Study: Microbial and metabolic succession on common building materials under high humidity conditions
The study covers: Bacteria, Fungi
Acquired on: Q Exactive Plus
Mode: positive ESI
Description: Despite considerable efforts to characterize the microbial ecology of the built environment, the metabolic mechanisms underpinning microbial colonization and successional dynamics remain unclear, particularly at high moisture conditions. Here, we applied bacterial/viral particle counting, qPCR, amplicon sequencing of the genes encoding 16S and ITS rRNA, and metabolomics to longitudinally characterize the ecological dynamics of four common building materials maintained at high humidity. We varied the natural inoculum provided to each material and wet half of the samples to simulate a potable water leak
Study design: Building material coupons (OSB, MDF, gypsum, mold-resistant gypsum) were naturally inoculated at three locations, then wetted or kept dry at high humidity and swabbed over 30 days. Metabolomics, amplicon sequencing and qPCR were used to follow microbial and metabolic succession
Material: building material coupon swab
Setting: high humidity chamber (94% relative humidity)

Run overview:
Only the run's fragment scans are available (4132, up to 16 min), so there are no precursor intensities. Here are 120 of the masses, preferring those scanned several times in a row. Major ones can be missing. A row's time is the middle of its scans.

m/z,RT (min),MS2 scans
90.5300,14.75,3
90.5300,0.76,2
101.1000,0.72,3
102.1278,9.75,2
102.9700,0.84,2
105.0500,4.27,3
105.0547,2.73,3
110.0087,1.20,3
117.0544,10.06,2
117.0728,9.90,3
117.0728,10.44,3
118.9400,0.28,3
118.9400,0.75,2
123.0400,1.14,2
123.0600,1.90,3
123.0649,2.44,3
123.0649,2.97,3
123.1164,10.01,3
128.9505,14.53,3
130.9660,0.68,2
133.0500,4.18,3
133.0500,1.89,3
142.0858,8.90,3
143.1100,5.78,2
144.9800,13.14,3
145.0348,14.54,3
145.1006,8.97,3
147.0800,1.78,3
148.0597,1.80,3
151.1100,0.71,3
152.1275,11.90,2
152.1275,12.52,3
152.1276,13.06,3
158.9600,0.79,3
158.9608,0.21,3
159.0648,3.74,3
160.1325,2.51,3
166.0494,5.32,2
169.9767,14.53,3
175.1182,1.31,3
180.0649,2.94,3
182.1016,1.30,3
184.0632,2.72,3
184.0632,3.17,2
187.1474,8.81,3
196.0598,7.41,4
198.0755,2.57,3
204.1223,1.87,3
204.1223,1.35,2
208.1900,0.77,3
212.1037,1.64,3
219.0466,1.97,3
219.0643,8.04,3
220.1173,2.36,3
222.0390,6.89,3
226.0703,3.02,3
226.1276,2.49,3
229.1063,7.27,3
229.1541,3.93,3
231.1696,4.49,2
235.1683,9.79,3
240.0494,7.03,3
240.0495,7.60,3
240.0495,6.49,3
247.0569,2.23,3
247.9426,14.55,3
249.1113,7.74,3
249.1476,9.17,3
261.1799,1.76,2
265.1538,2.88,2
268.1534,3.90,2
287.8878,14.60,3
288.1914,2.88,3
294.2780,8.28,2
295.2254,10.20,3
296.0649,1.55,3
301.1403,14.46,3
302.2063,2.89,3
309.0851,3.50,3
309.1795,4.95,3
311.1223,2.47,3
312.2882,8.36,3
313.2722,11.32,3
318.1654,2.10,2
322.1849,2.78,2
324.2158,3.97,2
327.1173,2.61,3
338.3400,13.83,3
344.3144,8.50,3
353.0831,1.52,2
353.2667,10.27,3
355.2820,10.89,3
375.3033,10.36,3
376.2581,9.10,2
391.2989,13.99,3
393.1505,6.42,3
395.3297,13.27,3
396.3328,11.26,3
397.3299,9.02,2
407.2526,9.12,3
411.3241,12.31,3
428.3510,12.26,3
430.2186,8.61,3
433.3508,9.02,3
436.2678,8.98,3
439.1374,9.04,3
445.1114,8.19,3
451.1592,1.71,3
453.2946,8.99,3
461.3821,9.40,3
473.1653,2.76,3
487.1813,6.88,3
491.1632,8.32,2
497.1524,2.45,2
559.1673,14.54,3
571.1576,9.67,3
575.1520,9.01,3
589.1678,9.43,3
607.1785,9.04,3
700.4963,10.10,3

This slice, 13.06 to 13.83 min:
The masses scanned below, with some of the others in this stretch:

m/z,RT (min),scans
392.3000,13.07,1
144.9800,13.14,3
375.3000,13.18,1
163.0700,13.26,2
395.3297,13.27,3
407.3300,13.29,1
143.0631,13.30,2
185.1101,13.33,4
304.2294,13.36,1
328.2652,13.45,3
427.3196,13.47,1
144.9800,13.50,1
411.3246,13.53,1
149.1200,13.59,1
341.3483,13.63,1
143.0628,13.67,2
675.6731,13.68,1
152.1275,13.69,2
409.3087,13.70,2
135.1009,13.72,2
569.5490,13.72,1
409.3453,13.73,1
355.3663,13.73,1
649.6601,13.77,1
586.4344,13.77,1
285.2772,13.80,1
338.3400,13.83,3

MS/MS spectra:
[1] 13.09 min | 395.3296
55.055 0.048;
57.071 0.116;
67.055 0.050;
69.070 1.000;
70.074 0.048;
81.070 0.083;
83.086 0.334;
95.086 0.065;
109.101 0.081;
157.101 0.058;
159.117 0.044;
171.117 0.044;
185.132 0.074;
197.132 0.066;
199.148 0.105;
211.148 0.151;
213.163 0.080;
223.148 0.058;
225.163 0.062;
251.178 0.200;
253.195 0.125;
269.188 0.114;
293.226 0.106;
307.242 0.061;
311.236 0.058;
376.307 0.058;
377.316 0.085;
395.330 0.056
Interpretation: The ion is C28H43O+. (p = 1.00). Likely class: Steroids and steroid derivatives.
Annotated peaks:
- 395.330 C28H43O+ precursor
- 311.236 C22H31O+ (C6H12 lost)
- 307.242 C23H31+ (C5H12O lost)
- 293.226 C22H29+
- 253.195 C19H25+
- 251.178 C19H23+
- 225.163 C17H21+
- 223.148 C17H19+
- 213.163 C16H21+
- 211.148 C16H19+
- 199.148 C15H19+
- 197.132 C15H17+
- 185.132 C14H17+
- 171.117 C13H15+
- 159.117 C12H15+
- 157.101 C12H13+
- 109.101 C8H13+
- 95.086 C7H11+
- 83.086 C6H11+
- 81.070 C6H9+
- 69.070 C5H9+
- 67.055 C5H7+
- 57.071 C4H9+
- 55.055 C4H7+

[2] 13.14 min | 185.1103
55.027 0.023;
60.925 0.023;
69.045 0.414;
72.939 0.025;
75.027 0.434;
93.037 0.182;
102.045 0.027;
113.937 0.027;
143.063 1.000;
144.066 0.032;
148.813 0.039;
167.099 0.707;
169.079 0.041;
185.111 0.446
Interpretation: Losses from the precursor: H2O to 167.099, C3H6 to 143.063. Low-mass fragments fit 69.045 C3H5N2+.

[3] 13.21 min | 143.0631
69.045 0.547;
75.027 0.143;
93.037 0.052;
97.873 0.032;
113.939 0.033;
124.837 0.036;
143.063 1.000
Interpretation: Likely formula C6H10N2S ([M+H]+, ion C6H11N2S+). (p = 0.87). Likely class: Azoles.
Annotated peaks:
- 143.063 C6H11N2S+ precursor
- 75.027 C3H7S+ (C3H4N2 lost)
- 69.045 C3H5N2+ (C3H6S lost)
Structure candidates for C6H10N2S [M+H]+, most likely first:
- 3-imidazol-1-ylpropane-1-thiol, SCCCn1ccnc1 0.48
- 1-imidazol-1-ylpropane-2-thiol, CC(S)Cn1ccnc1 0.03
- none of these 0.49

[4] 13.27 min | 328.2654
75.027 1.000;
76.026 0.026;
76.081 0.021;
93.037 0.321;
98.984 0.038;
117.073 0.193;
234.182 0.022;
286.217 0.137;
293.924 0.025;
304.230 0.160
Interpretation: Formula candidates: C19H38NOS+, score 0.18.

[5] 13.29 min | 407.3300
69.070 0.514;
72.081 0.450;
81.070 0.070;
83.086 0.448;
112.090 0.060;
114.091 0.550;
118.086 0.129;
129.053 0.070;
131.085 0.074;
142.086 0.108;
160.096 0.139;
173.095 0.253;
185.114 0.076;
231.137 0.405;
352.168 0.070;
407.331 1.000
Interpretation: Low-mass fragments fit 142.086 C7H12NO2+, 131.085 C10H11+, 118.086 C5H12NO2+, 114.091 C6H12NO+, 83.086 C6H11+, 81.070 C6H9+, 72.081 C4H10N+, 69.070 C5H9+.

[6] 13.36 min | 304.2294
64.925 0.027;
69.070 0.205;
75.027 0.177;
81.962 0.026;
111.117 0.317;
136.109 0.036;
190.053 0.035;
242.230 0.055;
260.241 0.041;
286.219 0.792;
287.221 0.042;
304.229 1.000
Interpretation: Formula candidates: C16H34NO2S+, score 0.49. Losses from the precursor: H2O to 286.219. Low-mass fragments fit 111.117 C8H15+, 69.070 C5H9+.

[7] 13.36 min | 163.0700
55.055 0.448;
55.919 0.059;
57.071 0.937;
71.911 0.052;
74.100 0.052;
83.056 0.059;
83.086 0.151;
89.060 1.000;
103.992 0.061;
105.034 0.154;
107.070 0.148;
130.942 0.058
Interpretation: Formula candidates: C5H11N2O4+, score 0.36. Low-mass fragments fit 107.070 C4H11O3+, 89.060 C4H9O2+.

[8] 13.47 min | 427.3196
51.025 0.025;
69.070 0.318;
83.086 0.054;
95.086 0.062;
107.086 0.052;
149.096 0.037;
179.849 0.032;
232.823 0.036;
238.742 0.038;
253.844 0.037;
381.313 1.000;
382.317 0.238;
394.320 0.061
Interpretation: Likely formula C28H42O3 ([M+H]+, ion C28H43O3+). (p = 0.80).
Annotated peaks:
- 381.313 C27H41O+ (CH2O2 lost)
- 107.086 C8H11+
- 95.086 C7H11+
- 83.086 C6H11+
- 69.070 C5H9+

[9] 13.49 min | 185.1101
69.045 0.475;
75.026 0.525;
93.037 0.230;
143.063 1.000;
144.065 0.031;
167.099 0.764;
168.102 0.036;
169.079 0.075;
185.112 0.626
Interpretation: Losses from the precursor: H2O to 167.099, C3H6 to 143.063. Low-mass fragments fit 69.045 C3H5N2+.

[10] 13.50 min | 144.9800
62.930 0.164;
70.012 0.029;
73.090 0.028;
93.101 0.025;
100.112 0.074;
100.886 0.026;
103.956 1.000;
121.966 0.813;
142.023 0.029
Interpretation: Likely inorganic or metal-containing ion. (p = 0.80)

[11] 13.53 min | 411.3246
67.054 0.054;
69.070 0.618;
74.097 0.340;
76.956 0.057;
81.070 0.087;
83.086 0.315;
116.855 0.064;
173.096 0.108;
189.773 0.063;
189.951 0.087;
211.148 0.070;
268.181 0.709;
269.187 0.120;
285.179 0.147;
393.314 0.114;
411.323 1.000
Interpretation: Losses from the precursor: H2O to 393.314. Low-mass fragments fit 83.086 C6H11+, 81.070 C6H9+, 74.097 C4H12N+, 69.070 C5H9+, 67.054 C5H7+.

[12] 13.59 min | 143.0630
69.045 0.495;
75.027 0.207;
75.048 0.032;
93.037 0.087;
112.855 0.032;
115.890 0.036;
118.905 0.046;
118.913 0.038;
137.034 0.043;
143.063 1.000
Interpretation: Likely formula C6H10N2S ([M+H]+, ion C6H11N2S+). A better scan would help confirm this. (p = 0.81).
Annotated peaks:
- 143.063 C6H11N2S+ precursor
- 75.027 C3H7S+ (C3H4N2 lost)
- 69.045 C3H5N2+ (C3H6S lost)
Structure candidates for C6H10N2S [M+H]+, most likely first:
- 3-imidazol-1-ylpropane-1-thiol, SCCCn1ccnc1 0.43
- 1-imidazol-1-ylpropane-2-thiol, CC(S)Cn1ccnc1 0.03
- none of these 0.54

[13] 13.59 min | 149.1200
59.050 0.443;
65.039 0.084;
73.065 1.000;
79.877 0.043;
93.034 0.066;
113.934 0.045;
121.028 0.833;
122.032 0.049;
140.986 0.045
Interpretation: No confident match or formula.

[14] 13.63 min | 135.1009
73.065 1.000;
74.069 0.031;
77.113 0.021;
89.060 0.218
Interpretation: [M+H]+ of C6H14O3, probably 2-(2-Ethoxyethoxy)ethanol, CCOCCOCCO. (p = 0.80). Likely class: Organooxygen compounds.
Annotated peaks:
- 89.060 C4H9O2+ (C2H6O lost)
- 73.065 C4H9O+ (C2H6O2 lost)
Structure candidates for C6H14O3 [M+H]+, most likely first:
- 2-(2-Ethoxyethoxy)ethanol, CCOCCOCCO 0.80
- none of these 0.20

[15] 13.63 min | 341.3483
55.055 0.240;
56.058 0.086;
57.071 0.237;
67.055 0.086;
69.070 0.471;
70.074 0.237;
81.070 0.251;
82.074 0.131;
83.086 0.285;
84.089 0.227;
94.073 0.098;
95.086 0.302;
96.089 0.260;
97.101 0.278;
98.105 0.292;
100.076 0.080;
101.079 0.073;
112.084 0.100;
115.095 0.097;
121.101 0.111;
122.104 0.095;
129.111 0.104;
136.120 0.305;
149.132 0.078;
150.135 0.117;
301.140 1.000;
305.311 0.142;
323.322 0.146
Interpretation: Low-mass fragments fit 121.101 C9H13+, 100.076 C5H10NO+, 97.101 C7H13+, 95.086 C7H11+, 83.086 C6H11+, 81.070 C6H9+, 69.070 C5H9+, 67.055 C5H7+, 57.071 C4H9+, 55.055 C4H7+.

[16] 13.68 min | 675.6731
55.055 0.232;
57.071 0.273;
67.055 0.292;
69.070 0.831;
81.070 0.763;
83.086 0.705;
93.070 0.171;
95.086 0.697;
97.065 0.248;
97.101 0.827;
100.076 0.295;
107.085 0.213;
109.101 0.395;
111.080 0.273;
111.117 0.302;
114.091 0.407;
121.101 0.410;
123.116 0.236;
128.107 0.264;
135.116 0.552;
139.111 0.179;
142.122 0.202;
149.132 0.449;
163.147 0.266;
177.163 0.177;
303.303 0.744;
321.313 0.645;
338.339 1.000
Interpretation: The ion is C44H87N2O2+. (p = 0.99). Likely class: Fatty Acyls.
Annotated peaks:
- 303.303 C22H39+
- 177.163 C13H21+
- 163.147 C12H19+
- 149.132 C11H17+
- 142.122 C8H16NO+
- 139.111 C9H15O+
- 135.116 C10H15+
- 128.107 C7H14NO+
- 123.116 C9H15+
- 121.101 C9H13+
- 114.091 C6H12NO+
- 111.117 C8H15+
- 111.080 C7H11O+
- 109.101 C8H13+
- 107.085 C8H11+
- 100.076 C5H10NO+
- 97.101 C7H13+
- 97.065 C6H9O+
- 95.086 C7H11+
- 93.070 C7H9+
- 83.086 C6H11+
- 81.070 C6H9+
- 69.070 C5H9+
- 67.055 C5H7+
- 57.071 C4H9+
- 55.055 C4H7+

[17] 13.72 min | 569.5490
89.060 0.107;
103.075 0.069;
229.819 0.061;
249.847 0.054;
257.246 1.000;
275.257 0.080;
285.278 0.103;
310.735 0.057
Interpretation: The ion is C36H73O4+. (p = 0.99). Likely class: Fatty Acyls.
Annotated peaks:
- 285.278 C18H37O2+
- 275.257 C16H35O3+
- 257.246 C16H33O2+
- 103.075 C5H11O2+

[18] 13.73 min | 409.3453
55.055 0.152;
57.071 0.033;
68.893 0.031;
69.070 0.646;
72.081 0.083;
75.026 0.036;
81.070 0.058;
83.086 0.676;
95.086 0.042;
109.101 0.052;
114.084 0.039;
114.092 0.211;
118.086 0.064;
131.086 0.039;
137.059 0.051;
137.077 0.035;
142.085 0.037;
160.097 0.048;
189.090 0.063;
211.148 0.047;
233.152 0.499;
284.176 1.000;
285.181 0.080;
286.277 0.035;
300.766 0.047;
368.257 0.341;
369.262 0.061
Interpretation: Low-mass fragments fit 118.086 C5H12NO2+, 114.092 C6H12NO+, 109.101 C8H13+, 83.086 C6H11+, 81.070 C6H9+, 72.081 C4H10N+, 69.070 C5H9+, 55.055 C4H7+.

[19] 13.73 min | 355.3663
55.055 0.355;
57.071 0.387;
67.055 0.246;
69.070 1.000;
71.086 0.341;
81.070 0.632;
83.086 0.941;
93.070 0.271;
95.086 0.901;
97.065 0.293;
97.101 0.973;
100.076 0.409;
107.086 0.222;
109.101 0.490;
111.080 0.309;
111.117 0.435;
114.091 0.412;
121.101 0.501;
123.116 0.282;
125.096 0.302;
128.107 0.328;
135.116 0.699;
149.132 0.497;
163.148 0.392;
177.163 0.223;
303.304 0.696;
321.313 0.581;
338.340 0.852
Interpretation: Tentatively the lipid FA 22:1 amide (C22H43NO, [M+NH4]+). (p = 0.60).
Annotated peaks:
- 338.340 C22H44NO+ (NH3 lost)
- 177.163 C13H21+
- 163.148 C12H19+
- 149.132 C11H17+
- 135.116 C10H15+
- 128.107 C7H14NO+
- 125.096 C8H13O+
- 123.116 C9H15+
- 121.101 C9H13+
- 114.091 C6H12NO+
- 111.117 C8H15+
- 111.080 C7H11O+
- 109.101 C8H13+
- 107.086 C8H11+
- 100.076 C5H10NO+
- 97.101 C7H13+
- 97.065 C6H9O+
- 95.086 C7H11+
- 93.070 C7H9+
- 83.086 C6H11+
- 81.070 C6H9+
- 71.086 C5H11+
- 69.070 C5H9+
- 67.055 C5H7+
- 57.071 C4H9+
- 55.055 C4H7+

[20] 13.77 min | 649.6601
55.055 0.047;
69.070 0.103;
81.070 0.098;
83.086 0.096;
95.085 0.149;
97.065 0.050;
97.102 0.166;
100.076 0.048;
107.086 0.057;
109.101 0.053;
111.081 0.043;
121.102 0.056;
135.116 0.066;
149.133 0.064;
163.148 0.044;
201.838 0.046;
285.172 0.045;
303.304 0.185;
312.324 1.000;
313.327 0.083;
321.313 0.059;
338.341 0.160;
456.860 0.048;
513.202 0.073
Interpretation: Best ion formula, uncertain: C42H85N2O2+. A better scan would help confirm this. (p = 0.62).
Annotated peaks:
- 338.341 C22H44NO+
- 321.313 C22H41O+
- 312.324 C20H42NO+
- 303.304 C22H39+
- 163.148 C12H19+
- 149.133 C11H17+
- 135.116 C10H15+
- 121.102 C9H13+
- 111.081 C7H11O+
- 109.101 C8H13+
- 107.086 C8H11+
- 100.076 C5H10NO+
- 97.102 C7H13+
- 97.065 C6H9O+
- 95.085 C7H11+
- 83.086 C6H11+
- 81.070 C6H9+
- 69.070 C5H9+
- 55.055 C4H7+

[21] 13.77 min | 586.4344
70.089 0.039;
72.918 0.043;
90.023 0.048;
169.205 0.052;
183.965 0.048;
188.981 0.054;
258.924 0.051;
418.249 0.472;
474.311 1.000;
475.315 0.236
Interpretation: Best ion formula, uncertain: C36H61NO3P+. (p = 0.66).
Annotated peaks:
- 474.311 C28H45NO3P+
- 418.249 C24H37NO3P+

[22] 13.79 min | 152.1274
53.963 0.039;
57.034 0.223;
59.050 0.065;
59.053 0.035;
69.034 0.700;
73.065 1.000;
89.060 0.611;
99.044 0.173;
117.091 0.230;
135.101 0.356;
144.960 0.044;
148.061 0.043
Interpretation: [M+NH4]+ of C6H14O3, probably 2-(2-Ethoxyethoxy)ethanol, CCOCCOCCO. (p = 0.77). Likely class: Organooxygen compounds.
Annotated peaks:
- 135.101 C6H15O3+ (NH3 lost)
- 117.091 C6H13O2+ (H2O + NH3 lost)
- 89.060 C4H9O2+
- 73.065 C4H9O+
- 69.034 C4H5O+
- 59.050 C3H7O+
- 57.034 C3H5O+
Structure candidates for C6H14O3 [M+NH4]+, most likely first:
- 2-(2-Ethoxyethoxy)ethanol, CCOCCOCCO 0.77
- none of these 0.23

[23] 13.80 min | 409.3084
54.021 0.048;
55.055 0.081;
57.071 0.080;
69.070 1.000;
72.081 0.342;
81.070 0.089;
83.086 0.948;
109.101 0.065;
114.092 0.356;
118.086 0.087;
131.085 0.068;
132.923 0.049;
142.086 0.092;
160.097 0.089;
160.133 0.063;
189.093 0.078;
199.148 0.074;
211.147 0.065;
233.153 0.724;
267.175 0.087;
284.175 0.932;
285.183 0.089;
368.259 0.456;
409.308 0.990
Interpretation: Best ion formula, uncertain: C28H41O2+. The call may need more than this one scan. (p = 0.74).
Annotated peaks:
- 409.308 C28H41O2+ precursor
- 267.175 C19H23O+
- 233.153 C15H21O2+
- 211.147 C16H19+
- 199.148 C15H19+
- 131.085 C10H11+
- 109.101 C8H13+
- 83.086 C6H11+
- 81.070 C6H9+
- 69.070 C5H9+
- 57.071 C4H9+
- 55.055 C4H7+

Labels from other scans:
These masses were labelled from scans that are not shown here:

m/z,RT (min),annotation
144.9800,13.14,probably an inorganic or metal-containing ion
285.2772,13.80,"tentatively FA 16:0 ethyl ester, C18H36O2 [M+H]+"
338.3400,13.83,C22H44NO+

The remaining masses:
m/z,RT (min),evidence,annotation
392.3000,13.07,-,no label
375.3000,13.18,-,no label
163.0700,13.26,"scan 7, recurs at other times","no label (perhaps background, or a peak's tail)"
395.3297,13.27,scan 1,C28H43O+
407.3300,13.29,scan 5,no label
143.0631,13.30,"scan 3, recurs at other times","probably C6H10N2S [M+H]+ (perhaps background, or a peak's tail)"
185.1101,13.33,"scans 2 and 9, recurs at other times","no label (perhaps background, or a peak's tail)"
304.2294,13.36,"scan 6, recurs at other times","no label (perhaps background, or a peak's tail)"
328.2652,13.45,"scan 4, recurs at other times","no label (perhaps background, or a peak's tail)"
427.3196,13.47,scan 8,probably C28H42O3 [M+H]+
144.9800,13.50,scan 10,probably an inorganic or metal-containing ion
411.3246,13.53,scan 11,no label
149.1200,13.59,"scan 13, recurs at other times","no label (perhaps background, or a peak's tail)"
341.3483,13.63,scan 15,no label
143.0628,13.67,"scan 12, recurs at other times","probably C6H10N2S [M+H]+ (perhaps background, or a peak's tail)"
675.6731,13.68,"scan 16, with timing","probably [2M+H]+ of the molecule that gives 355.3663 (tentatively FA 22:1 amide), usually a lab contaminant"
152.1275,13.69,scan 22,"likely 2-(2-Ethoxyethoxy)ethanol, C6H14O3 [M+NH4]+, usually a lab contaminant"
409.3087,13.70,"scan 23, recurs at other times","tentatively C28H41O2+ (perhaps background, or a peak's tail)"
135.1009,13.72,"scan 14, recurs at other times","likely 2-(2-Ethoxyethoxy)ethanol, C6H14O3 [M+H]+, usually a lab contaminant (perhaps background, or a peak's tail)"
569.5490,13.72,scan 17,C36H73O4+
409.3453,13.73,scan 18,no label
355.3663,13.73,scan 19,"tentatively FA 22:1 amide, C22H43NO [M+NH4]+, usually a lab contaminant"
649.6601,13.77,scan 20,tentatively C42H85N2O2+
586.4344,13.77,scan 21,tentatively C36H61NO3P+

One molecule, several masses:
- At 13.73 min, 2 masses probably come from one molecule, tentatively FA 22:1 amide (C22H43NO), usually a lab contaminant: 355.3663 [M+NH4]+ and 675.6731 [2M+H]+.